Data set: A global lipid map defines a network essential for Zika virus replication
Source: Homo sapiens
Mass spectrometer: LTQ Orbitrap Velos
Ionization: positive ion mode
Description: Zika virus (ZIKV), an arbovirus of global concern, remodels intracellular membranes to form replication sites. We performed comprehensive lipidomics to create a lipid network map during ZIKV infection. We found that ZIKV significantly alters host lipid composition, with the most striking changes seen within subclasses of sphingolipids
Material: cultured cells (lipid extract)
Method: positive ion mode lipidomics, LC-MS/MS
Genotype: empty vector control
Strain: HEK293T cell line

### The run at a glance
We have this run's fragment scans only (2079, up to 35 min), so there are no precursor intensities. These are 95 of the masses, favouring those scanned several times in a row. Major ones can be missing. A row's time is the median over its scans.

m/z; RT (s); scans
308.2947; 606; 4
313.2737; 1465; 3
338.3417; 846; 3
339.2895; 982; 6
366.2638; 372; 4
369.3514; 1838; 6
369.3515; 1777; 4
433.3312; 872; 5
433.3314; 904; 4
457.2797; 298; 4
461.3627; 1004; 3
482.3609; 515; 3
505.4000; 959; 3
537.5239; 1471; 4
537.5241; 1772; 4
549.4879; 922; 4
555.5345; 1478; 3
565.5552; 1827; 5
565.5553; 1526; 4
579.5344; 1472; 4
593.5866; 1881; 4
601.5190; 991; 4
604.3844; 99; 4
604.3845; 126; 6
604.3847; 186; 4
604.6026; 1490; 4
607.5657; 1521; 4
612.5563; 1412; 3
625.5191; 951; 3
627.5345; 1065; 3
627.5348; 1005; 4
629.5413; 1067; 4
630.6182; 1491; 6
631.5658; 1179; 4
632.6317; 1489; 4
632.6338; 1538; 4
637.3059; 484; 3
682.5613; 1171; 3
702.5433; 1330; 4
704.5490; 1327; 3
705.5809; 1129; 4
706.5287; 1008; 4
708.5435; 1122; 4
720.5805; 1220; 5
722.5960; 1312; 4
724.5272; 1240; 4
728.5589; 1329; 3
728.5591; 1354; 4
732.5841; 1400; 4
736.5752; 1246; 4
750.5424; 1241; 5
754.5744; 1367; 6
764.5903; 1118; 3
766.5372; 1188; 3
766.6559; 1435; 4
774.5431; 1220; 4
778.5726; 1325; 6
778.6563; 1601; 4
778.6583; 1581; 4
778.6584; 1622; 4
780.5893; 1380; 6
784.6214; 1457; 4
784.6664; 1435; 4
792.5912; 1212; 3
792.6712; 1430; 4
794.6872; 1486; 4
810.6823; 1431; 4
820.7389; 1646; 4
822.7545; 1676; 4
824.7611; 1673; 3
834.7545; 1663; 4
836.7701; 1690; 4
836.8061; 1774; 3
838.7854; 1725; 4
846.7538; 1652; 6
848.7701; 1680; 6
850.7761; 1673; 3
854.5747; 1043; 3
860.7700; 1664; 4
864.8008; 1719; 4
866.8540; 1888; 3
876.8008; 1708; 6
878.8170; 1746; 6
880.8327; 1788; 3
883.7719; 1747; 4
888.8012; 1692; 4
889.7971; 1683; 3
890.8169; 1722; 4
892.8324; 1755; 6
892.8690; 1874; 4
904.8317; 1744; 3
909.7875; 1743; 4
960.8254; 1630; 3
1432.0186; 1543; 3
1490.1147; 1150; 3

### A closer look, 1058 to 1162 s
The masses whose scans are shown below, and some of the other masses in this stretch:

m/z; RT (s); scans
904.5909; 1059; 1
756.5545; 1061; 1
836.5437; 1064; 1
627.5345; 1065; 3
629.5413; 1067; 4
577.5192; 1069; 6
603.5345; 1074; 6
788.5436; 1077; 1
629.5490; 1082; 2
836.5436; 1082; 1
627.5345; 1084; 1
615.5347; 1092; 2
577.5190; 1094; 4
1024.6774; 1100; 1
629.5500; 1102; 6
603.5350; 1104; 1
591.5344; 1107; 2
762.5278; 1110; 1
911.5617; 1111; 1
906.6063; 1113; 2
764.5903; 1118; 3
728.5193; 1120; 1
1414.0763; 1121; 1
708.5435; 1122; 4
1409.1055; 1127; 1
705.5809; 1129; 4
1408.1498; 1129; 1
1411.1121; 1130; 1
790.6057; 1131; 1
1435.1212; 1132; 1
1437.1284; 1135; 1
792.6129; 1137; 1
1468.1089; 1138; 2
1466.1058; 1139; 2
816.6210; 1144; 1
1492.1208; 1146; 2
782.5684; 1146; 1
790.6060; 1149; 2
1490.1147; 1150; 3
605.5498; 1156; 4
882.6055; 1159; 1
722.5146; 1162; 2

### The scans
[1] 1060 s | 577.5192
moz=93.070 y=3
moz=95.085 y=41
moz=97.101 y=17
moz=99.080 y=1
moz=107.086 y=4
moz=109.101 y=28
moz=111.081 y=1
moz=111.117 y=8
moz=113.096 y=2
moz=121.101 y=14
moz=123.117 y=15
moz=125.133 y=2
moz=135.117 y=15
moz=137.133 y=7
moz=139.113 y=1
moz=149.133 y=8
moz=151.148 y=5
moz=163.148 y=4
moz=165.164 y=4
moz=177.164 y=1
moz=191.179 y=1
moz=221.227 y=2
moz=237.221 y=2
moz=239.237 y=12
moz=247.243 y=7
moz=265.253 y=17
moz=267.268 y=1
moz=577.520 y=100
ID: Composition C37H69O4+; not identified further. Confidence 1.00. Class: Glycerolipids.
Peaks:
  93.070 C7H9+
  95.085 C7H11+
  97.101 C7H13+
  107.086 C8H11+
  109.101 C8H13+
  111.117 C8H15+
  121.101 C9H13+
  123.117 C9H15+
  125.133 C9H17+
  135.117 C10H15+
  137.133 C10H17+
  149.133 C11H17+
  151.148 C11H19+
  163.148 C12H19+
  165.164 C12H21+
  221.227 C16H29+
  237.221 C16H29O+
  239.237 C16H31O+
  247.243 C18H31+
  265.253 C18H33O+
  577.520 C37H69O4+ (precursor)

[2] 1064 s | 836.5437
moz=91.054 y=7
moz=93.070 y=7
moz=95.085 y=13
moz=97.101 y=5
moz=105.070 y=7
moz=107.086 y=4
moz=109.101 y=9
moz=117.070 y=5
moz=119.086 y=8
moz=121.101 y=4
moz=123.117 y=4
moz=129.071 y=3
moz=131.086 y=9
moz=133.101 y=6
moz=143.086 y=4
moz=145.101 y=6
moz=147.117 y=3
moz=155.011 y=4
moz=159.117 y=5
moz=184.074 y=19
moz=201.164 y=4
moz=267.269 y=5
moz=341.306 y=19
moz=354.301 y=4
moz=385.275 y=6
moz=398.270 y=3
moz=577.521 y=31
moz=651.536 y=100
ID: Lipid: PS 40:6 (C46H78NO10P, [M+H]+).
Peaks:
  91.054 C7H7+
  93.070 C7H9+
  95.085 C7H11+
  97.101 C7H13+
  105.070 C8H9+
  109.101 C8H13+
  117.070 C9H9+
  119.086 C9H11+
  123.117 C9H15+
  131.086 C10H11+
  133.101 C10H13+
  145.101 C11H13+
  159.117 C12H15+
  267.269 C18H35O+
  341.306 C21H41O3+
  385.275 C25H37O3+
  577.521 C37H69O4+
  651.536 C43H71O4+

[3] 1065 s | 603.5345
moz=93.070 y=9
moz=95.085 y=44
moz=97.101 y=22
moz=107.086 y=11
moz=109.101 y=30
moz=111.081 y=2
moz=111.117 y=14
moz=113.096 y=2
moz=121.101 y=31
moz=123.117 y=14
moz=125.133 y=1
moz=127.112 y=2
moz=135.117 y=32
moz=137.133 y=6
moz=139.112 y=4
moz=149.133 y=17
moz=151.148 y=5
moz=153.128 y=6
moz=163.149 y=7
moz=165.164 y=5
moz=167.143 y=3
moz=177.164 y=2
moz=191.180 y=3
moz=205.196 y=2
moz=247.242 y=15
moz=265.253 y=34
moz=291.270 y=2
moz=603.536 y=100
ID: Ion C39H71O4+, likely [M+H-H2O]+ of C39H72O5; structure open. Confidence 0.96.
Peaks:
  93.070 C7H9+
  95.085 C7H11+
  97.101 C7H13+
  107.086 C8H11+
  109.101 C8H13+
  111.081 C7H11O+
  111.117 C8H15+
  121.101 C9H13+
  123.117 C9H15+
  135.117 C10H15+
  137.133 C10H17+
  139.112 C9H15O+
  149.133 C11H17+
  151.148 C11H19+
  153.128 C10H17O+
  163.149 C12H19+
  165.164 C12H21+
  167.143 C11H19O+
  177.164 C13H21+
  191.180 C14H23+
  247.242 C18H31+
  265.253 C18H33O+
  291.270 C20H35O+
  603.536 C39H71O4+ (precursor)

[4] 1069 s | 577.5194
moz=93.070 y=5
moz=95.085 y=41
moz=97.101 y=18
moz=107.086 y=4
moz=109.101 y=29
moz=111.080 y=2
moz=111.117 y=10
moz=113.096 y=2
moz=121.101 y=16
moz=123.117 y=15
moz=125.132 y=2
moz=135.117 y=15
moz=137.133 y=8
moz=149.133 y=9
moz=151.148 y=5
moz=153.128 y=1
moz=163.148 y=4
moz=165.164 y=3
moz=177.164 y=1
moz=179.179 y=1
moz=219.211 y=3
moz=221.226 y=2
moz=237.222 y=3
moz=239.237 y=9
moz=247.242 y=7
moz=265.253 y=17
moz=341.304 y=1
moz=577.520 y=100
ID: Composition C37H69O4+; not identified further. Confidence 1.00.
Peaks:
  93.070 C7H9+
  95.085 C7H11+
  97.101 C7H13+
  107.086 C8H11+
  109.101 C8H13+
  111.080 C7H11O+
  111.117 C8H15+
  121.101 C9H13+
  123.117 C9H15+
  125.132 C9H17+
  135.117 C10H15+
  137.133 C10H17+
  149.133 C11H17+
  151.148 C11H19+
  163.148 C12H19+
  165.164 C12H21+
  219.211 C16H27+
  221.226 C16H29+
  237.222 C16H29O+
  239.237 C16H31O+
  247.242 C18H31+
  265.253 C18H33O+
  577.520 C37H69O4+ (precursor)

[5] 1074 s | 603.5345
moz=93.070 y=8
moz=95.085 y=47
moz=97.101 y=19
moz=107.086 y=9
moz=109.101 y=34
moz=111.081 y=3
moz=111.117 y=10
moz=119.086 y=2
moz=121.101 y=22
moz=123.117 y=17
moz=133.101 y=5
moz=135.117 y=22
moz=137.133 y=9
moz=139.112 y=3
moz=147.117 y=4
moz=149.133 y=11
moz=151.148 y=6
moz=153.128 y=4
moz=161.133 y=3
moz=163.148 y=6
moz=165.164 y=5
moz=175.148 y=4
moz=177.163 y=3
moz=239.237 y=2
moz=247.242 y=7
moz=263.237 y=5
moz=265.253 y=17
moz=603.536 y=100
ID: Composition C39H71O4+; not identified further. Confidence 1.00. Class: Glycerolipids.
Peaks:
  93.070 C7H9+
  95.085 C7H11+
  97.101 C7H13+
  107.086 C8H11+
  109.101 C8H13+
  111.081 C7H11O+
  111.117 C8H15+
  119.086 C9H11+
  121.101 C9H13+
  123.117 C9H15+
  133.101 C10H13+
  135.117 C10H15+
  137.133 C10H17+
  139.112 C9H15O+
  147.117 C11H15+
  149.133 C11H17+
  151.148 C11H19+
  153.128 C10H17O+
  161.133 C12H17+
  163.148 C12H19+
  165.164 C12H21+
  175.148 C13H19+
  177.163 C13H21+
  239.237 C16H31O+
  247.242 C18H31+
  263.237 C18H31O+
  265.253 C18H33O+
  603.536 C39H71O4+ (precursor)

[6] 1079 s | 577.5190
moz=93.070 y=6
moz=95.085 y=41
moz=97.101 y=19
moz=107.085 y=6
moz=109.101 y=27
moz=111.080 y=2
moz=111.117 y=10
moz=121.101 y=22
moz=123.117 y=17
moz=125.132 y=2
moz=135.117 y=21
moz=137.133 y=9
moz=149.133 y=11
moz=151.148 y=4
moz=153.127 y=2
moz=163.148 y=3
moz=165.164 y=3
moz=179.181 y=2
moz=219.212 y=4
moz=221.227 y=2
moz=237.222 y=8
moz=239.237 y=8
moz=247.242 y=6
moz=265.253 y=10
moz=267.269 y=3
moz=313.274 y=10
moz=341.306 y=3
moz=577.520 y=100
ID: Composition C37H69O4+; not identified further. Confidence 1.00.
Peaks:
  93.070 C7H9+
  95.085 C7H11+
  97.101 C7H13+
  107.085 C8H11+
  109.101 C8H13+
  111.080 C7H11O+
  111.117 C8H15+
  121.101 C9H13+
  123.117 C9H15+
  125.132 C9H17+
  135.117 C10H15+
  137.133 C10H17+
  149.133 C11H17+
  151.148 C11H19+
  153.127 C10H17O+
  163.148 C12H19+
  165.164 C12H21+
  219.212 C16H27+
  221.227 C16H29+
  237.222 C16H29O+
  239.237 C16H31O+
  247.242 C18H31+
  265.253 C18H33O+
  267.269 C18H35O+
  313.274 C19H37O3+
  341.306 C21H41O3+
  577.520 C37H69O4+ (precursor)

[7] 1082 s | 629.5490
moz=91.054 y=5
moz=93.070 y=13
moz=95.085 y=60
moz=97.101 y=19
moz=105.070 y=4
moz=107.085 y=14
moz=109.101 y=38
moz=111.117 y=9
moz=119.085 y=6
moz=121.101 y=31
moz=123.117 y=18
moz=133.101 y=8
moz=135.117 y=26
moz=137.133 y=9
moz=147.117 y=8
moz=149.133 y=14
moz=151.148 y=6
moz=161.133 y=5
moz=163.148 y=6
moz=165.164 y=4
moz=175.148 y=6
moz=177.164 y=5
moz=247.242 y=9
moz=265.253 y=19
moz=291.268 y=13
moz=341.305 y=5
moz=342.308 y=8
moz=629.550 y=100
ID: Best ion formula, uncertain: C41H73O4+.
Peaks:
  91.054 C7H7+
  93.070 C7H9+
  95.085 C7H11+
  97.101 C7H13+
  105.070 C8H9+
  107.085 C8H11+
  109.101 C8H13+
  111.117 C8H15+
  119.085 C9H11+
  121.101 C9H13+
  123.117 C9H15+
  133.101 C10H13+
  135.117 C10H15+
  137.133 C10H17+
  147.117 C11H15+
  149.133 C11H17+
  151.148 C11H19+
  161.133 C12H17+
  163.148 C12H19+
  165.164 C12H21+
  175.148 C13H19+
  177.164 C13H21+
  247.242 C18H31+
  265.253 C18H33O+
  291.268 C20H35O+
  341.305 C21H41O3+
  629.550 C41H73O4+ (precursor)

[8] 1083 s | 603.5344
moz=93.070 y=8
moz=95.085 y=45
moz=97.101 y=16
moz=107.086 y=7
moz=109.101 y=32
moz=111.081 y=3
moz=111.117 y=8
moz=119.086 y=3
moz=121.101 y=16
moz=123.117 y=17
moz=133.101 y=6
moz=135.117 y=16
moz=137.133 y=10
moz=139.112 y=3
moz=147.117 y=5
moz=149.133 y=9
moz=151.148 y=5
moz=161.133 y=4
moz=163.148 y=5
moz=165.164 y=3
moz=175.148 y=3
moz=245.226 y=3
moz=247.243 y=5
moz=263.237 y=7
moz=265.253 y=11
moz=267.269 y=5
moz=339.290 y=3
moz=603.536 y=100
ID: Ion C39H71O4+, likely [M+H-H2O]+ of C39H72O5; structure open. Confidence 0.91.
Peaks:
  93.070 C7H9+
  95.085 C7H11+
  97.101 C7H13+
  107.086 C8H11+
  109.101 C8H13+
  111.081 C7H11O+
  111.117 C8H15+
  119.086 C9H11+
  121.101 C9H13+
  123.117 C9H15+
  133.101 C10H13+
  135.117 C10H15+
  137.133 C10H17+
  139.112 C9H15O+
  147.117 C11H15+
  149.133 C11H17+
  151.148 C11H19+
  161.133 C12H17+
  163.148 C12H19+
  165.164 C12H21+
  175.148 C13H19+
  245.226 C18H29+
  247.243 C18H31+
  263.237 C18H31O+
  265.253 C18H33O+
  267.269 C18H35O+
  339.290 C21H39O3+
  603.536 C39H71O4+ (precursor)

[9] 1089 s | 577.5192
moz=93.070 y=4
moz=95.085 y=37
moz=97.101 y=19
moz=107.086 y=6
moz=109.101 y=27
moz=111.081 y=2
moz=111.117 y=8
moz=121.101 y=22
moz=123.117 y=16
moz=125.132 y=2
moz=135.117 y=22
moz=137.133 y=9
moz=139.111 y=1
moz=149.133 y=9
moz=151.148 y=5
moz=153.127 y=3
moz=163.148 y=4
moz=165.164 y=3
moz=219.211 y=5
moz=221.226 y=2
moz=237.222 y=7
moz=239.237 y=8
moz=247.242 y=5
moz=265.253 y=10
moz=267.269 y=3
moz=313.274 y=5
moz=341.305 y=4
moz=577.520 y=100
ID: Composition C37H69O4+; not identified further. Confidence 1.00.
Peaks:
  93.070 C7H9+
  95.085 C7H11+
  97.101 C7H13+
  107.086 C8H11+
  109.101 C8H13+
  111.081 C7H11O+
  111.117 C8H15+
  121.101 C9H13+
  123.117 C9H15+
  125.132 C9H17+
  135.117 C10H15+
  137.133 C10H17+
  149.133 C11H17+
  151.148 C11H19+
  153.127 C10H17O+
  163.148 C12H19+
  165.164 C12H21+
  219.211 C16H27+
  221.226 C16H29+
  237.222 C16H29O+
  239.237 C16H31O+
  247.242 C18H31+
  265.253 C18H33O+
  267.269 C18H35O+
  313.274 C19H37O3+
  341.305 C21H41O3+
  577.520 C37H69O4+ (precursor)

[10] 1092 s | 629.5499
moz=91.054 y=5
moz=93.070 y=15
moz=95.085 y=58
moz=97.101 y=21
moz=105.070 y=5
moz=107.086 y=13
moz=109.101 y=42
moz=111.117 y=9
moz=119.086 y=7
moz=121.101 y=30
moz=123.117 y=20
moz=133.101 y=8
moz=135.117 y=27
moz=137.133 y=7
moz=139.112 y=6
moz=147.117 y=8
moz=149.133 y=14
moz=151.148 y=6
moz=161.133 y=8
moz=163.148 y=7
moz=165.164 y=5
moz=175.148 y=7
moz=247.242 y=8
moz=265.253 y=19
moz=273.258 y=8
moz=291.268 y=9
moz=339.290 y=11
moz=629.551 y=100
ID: Best ion formula, uncertain: C41H73O4+.
Peaks:
  91.054 C7H7+
  93.070 C7H9+
  95.085 C7H11+
  97.101 C7H13+
  105.070 C8H9+
  107.086 C8H11+
  109.101 C8H13+
  111.117 C8H15+
  119.086 C9H11+
  121.101 C9H13+
  123.117 C9H15+
  133.101 C10H13+
  135.117 C10H15+
  137.133 C10H17+
  139.112 C9H15O+
  147.117 C11H15+
  149.133 C11H17+
  151.148 C11H19+
  161.133 C12H17+
  163.148 C12H19+
  165.164 C12H21+
  175.148 C13H19+
  247.242 C18H31+
  265.253 C18H33O+
  273.258 C20H33+
  291.268 C20H35O+
  339.290 C21H39O3+
  629.551 C41H73O4+ (precursor)

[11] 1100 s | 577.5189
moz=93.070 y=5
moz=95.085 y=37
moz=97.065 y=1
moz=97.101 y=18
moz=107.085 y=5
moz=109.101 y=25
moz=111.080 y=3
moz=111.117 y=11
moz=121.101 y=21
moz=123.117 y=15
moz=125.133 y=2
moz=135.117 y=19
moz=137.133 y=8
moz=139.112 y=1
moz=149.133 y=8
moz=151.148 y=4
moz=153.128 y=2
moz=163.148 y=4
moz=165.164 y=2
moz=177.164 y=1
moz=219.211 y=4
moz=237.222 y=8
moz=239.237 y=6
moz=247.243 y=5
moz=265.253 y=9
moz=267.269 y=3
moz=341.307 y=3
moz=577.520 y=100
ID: Composition C37H69O4+; not identified further. Confidence 1.00.
Peaks:
  93.070 C7H9+
  95.085 C7H11+
  97.101 C7H13+
  107.085 C8H11+
  109.101 C8H13+
  111.080 C7H11O+
  111.117 C8H15+
  121.101 C9H13+
  123.117 C9H15+
  125.133 C9H17+
  135.117 C10H15+
  137.133 C10H17+
  149.133 C11H17+
  151.148 C11H19+
  153.128 C10H17O+
  163.148 C12H19+
  165.164 C12H21+
  219.211 C16H27+
  237.222 C16H29O+
  239.237 C16H31O+
  247.243 C18H31+
  265.253 C18H33O+
  267.269 C18H35O+
  341.307 C21H41O3+
  577.520 C37H69O4+ (precursor)

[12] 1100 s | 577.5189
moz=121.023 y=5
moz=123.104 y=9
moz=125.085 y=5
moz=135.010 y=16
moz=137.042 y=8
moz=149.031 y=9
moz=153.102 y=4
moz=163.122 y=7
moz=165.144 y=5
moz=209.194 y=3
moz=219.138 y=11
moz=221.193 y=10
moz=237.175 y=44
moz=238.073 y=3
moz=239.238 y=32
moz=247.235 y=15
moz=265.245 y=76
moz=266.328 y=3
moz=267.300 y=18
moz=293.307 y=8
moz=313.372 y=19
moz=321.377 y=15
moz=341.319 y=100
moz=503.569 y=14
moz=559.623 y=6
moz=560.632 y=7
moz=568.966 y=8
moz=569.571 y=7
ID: Composition C37H69O4+; not identified further. A better scan would help confirm this. Much of the strong signal is not assigned to this ion.

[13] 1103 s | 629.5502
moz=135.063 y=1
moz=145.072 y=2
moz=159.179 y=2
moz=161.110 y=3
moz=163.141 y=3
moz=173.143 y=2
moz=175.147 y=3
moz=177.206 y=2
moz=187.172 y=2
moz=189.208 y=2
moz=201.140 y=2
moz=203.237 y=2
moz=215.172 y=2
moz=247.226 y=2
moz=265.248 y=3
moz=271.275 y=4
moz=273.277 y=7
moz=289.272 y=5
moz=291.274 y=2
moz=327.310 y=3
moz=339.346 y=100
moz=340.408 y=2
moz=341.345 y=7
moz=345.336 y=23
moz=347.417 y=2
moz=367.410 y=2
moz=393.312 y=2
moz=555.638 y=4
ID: Best ion formula, uncertain: C41H73O4+. Much of the strong signal is not assigned to this ion.

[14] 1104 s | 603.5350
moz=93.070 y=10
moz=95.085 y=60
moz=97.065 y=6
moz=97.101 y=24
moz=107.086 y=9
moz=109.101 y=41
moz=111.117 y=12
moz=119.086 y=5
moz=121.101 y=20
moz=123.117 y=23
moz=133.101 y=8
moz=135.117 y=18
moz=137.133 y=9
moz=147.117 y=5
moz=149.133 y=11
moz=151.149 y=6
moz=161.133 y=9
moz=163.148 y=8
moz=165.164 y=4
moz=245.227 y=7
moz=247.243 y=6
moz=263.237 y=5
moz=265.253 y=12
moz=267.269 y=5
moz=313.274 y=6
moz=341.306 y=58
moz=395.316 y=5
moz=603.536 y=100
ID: Ion C39H71O4+, likely [M+H-H2O]+ of C39H72O5; structure open. Confidence 0.89. Class: Glycerolipids.
Peaks:
  93.070 C7H9+
  95.085 C7H11+
  97.065 C6H9O+
  97.101 C7H13+
  107.086 C8H11+
  109.101 C8H13+
  111.117 C8H15+
  119.086 C9H11+
  121.101 C9H13+
  123.117 C9H15+
  133.101 C10H13+
  135.117 C10H15+
  137.133 C10H17+
  147.117 C11H15+
  149.133 C11H17+
  151.149 C11H19+
  161.133 C12H17+
  163.148 C12H19+
  165.164 C12H21+
  245.227 C18H29+
  247.243 C18H31+
  263.237 C18H31O+
  265.253 C18H33O+
  267.269 C18H35O+
  313.274 C19H37O3+
  341.306 C21H41O3+
  395.316 C24H43O4+
  603.536 C39H71O4+ (precursor)

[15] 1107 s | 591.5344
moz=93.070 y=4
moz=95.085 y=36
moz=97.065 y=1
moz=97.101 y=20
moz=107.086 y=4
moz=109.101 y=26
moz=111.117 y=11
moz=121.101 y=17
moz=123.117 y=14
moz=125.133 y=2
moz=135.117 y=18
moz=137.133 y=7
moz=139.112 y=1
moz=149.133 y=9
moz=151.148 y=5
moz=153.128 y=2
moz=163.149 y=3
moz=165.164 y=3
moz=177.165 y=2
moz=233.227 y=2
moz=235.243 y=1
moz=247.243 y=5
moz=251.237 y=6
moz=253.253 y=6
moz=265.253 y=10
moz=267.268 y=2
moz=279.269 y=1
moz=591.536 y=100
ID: Composition C38H71O4+; not identified further. Confidence 1.00. Class: Glycerolipids.
Peaks:
  93.070 C7H9+
  95.085 C7H11+
  97.101 C7H13+
  107.086 C8H11+
  109.101 C8H13+
  111.117 C8H15+
  121.101 C9H13+
  123.117 C9H15+
  125.133 C9H17+
  135.117 C10H15+
  137.133 C10H17+
  149.133 C11H17+
  151.148 C11H19+
  153.128 C10H17O+
  163.149 C12H19+
  165.164 C12H21+
  177.165 C13H21+
  233.227 C17H29+
  247.243 C18H31+
  251.237 C17H31O+
  253.253 C17H33O+
  265.253 C18H33O+
  267.268 C18H35O+
  591.536 C38H71O4+ (precursor)

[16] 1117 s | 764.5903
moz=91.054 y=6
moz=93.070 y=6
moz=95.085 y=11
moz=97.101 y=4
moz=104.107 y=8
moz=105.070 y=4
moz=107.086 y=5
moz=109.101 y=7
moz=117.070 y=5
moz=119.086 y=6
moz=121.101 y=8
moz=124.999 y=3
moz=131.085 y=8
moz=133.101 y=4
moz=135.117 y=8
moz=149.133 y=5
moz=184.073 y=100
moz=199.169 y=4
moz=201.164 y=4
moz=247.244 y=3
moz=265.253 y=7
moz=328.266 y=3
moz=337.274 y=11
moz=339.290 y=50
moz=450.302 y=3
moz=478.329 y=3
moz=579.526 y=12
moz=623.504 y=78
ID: Fragments with one fitting formula: 149.133 C11H17+, 135.117 C10H15+, 131.085 C10H11+, 121.101 C9H13+, 119.086 C9H11+, 109.101 C8H13+, 104.107 C5H14NO+, 95.085 C7H11+, 93.070 C7H9+, 91.054 C7H7+. No confident formula. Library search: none.

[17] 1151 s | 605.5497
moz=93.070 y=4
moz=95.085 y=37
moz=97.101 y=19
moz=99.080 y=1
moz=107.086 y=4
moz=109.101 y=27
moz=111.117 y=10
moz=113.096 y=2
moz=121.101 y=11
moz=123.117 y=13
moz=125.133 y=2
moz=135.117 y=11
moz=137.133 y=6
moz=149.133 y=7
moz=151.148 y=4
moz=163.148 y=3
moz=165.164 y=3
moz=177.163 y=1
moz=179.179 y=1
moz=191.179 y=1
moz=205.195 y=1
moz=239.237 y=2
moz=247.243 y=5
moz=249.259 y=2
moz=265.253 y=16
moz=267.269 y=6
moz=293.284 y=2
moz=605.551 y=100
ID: Ion C39H73O4+, likely [M+H-H2O]+ of C39H74O5; structure open. Confidence 0.95. Class: Glycerolipids.
Peaks:
  93.070 C7H9+
  95.085 C7H11+
  97.101 C7H13+
  107.086 C8H11+
  109.101 C8H13+
  111.117 C8H15+
  113.096 C7H13O+
  121.101 C9H13+
  123.117 C9H15+
  125.133 C9H17+
  135.117 C10H15+
  137.133 C10H17+
  149.133 C11H17+
  151.148 C11H19+
  163.148 C12H19+
  165.164 C12H21+
  239.237 C16H31O+
  247.243 C18H31+
  249.259 C18H33+
  265.253 C18H33O+
  267.269 C18H35O+
  293.284 C20H37O+
  605.551 C39H73O4+ (precursor)

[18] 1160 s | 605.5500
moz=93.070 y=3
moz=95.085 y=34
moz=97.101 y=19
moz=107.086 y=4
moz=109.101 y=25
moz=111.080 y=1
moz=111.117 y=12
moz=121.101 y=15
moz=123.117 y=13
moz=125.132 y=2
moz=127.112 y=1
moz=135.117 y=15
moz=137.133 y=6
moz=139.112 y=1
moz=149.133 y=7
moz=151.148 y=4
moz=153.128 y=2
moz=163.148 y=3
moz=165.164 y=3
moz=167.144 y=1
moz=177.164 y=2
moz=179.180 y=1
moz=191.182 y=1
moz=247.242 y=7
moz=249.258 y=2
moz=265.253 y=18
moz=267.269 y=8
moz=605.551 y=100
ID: Ion C39H73O4+, likely [M+H-H2O]+ of C39H74O5; structure open. Confidence 0.95.
Peaks:
  93.070 C7H9+
  95.085 C7H11+
  97.101 C7H13+
  107.086 C8H11+
  109.101 C8H13+
  111.117 C8H15+
  121.101 C9H13+
  123.117 C9H15+
  125.132 C9H17+
  135.117 C10H15+
  137.133 C10H17+
  149.133 C11H17+
  151.148 C11H19+
  153.128 C10H17O+
  163.148 C12H19+
  165.164 C12H21+
  177.164 C13H21+
  247.242 C18H31+
  249.258 C18H33+
  265.253 C18H33O+
  267.269 C18H35O+
  605.551 C39H73O4+ (precursor)

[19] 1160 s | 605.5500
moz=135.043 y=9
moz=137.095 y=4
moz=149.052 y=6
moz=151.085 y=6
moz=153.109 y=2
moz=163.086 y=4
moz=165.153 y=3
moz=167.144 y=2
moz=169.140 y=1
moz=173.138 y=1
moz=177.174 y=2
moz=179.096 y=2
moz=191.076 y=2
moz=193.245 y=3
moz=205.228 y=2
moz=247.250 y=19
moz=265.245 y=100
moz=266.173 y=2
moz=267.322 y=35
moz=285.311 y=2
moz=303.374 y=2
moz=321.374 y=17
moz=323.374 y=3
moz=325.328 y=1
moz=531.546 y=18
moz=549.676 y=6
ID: Composition C39H73O4+; not identified further. A better scan would help confirm this. Much of the strong signal is not assigned to this ion.

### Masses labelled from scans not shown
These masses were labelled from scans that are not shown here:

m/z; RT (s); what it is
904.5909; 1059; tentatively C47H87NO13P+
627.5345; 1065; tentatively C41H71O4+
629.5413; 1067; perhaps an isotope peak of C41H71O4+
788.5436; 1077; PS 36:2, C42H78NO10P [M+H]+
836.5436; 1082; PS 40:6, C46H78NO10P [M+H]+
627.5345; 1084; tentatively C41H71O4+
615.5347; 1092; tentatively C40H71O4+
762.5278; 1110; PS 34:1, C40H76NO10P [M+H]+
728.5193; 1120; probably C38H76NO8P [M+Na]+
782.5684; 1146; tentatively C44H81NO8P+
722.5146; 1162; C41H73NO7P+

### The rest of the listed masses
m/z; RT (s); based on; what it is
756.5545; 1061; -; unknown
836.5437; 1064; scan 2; PS 40:6, C46H78NO10P [M+H]+
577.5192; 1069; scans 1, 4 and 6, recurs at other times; C37H69O4+ (perhaps background, or a peak's tail)
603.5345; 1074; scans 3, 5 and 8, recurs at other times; probably C39H72O5 [M+H-H2O]+ (perhaps background, or a peak's tail)
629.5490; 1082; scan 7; tentatively C41H73O4+
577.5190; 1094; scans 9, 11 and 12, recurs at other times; C37H69O4+ (perhaps background, or a peak's tail)
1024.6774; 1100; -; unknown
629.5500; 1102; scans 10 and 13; tentatively C41H73O4+
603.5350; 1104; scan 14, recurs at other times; probably C39H72O5 [M+H-H2O]+ (perhaps background, or a peak's tail)
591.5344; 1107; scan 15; C38H71O4+
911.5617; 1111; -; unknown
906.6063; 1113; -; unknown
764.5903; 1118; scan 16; unknown
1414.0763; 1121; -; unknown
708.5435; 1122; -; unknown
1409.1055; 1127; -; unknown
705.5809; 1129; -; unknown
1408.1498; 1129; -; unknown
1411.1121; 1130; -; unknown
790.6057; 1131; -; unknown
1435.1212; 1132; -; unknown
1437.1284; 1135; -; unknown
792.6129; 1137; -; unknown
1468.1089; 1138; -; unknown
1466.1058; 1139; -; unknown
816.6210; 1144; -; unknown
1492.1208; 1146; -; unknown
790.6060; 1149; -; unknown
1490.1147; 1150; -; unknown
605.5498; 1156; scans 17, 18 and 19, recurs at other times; probably C39H74O5 [M+H-H2O]+ (perhaps background, or a peak's tail)
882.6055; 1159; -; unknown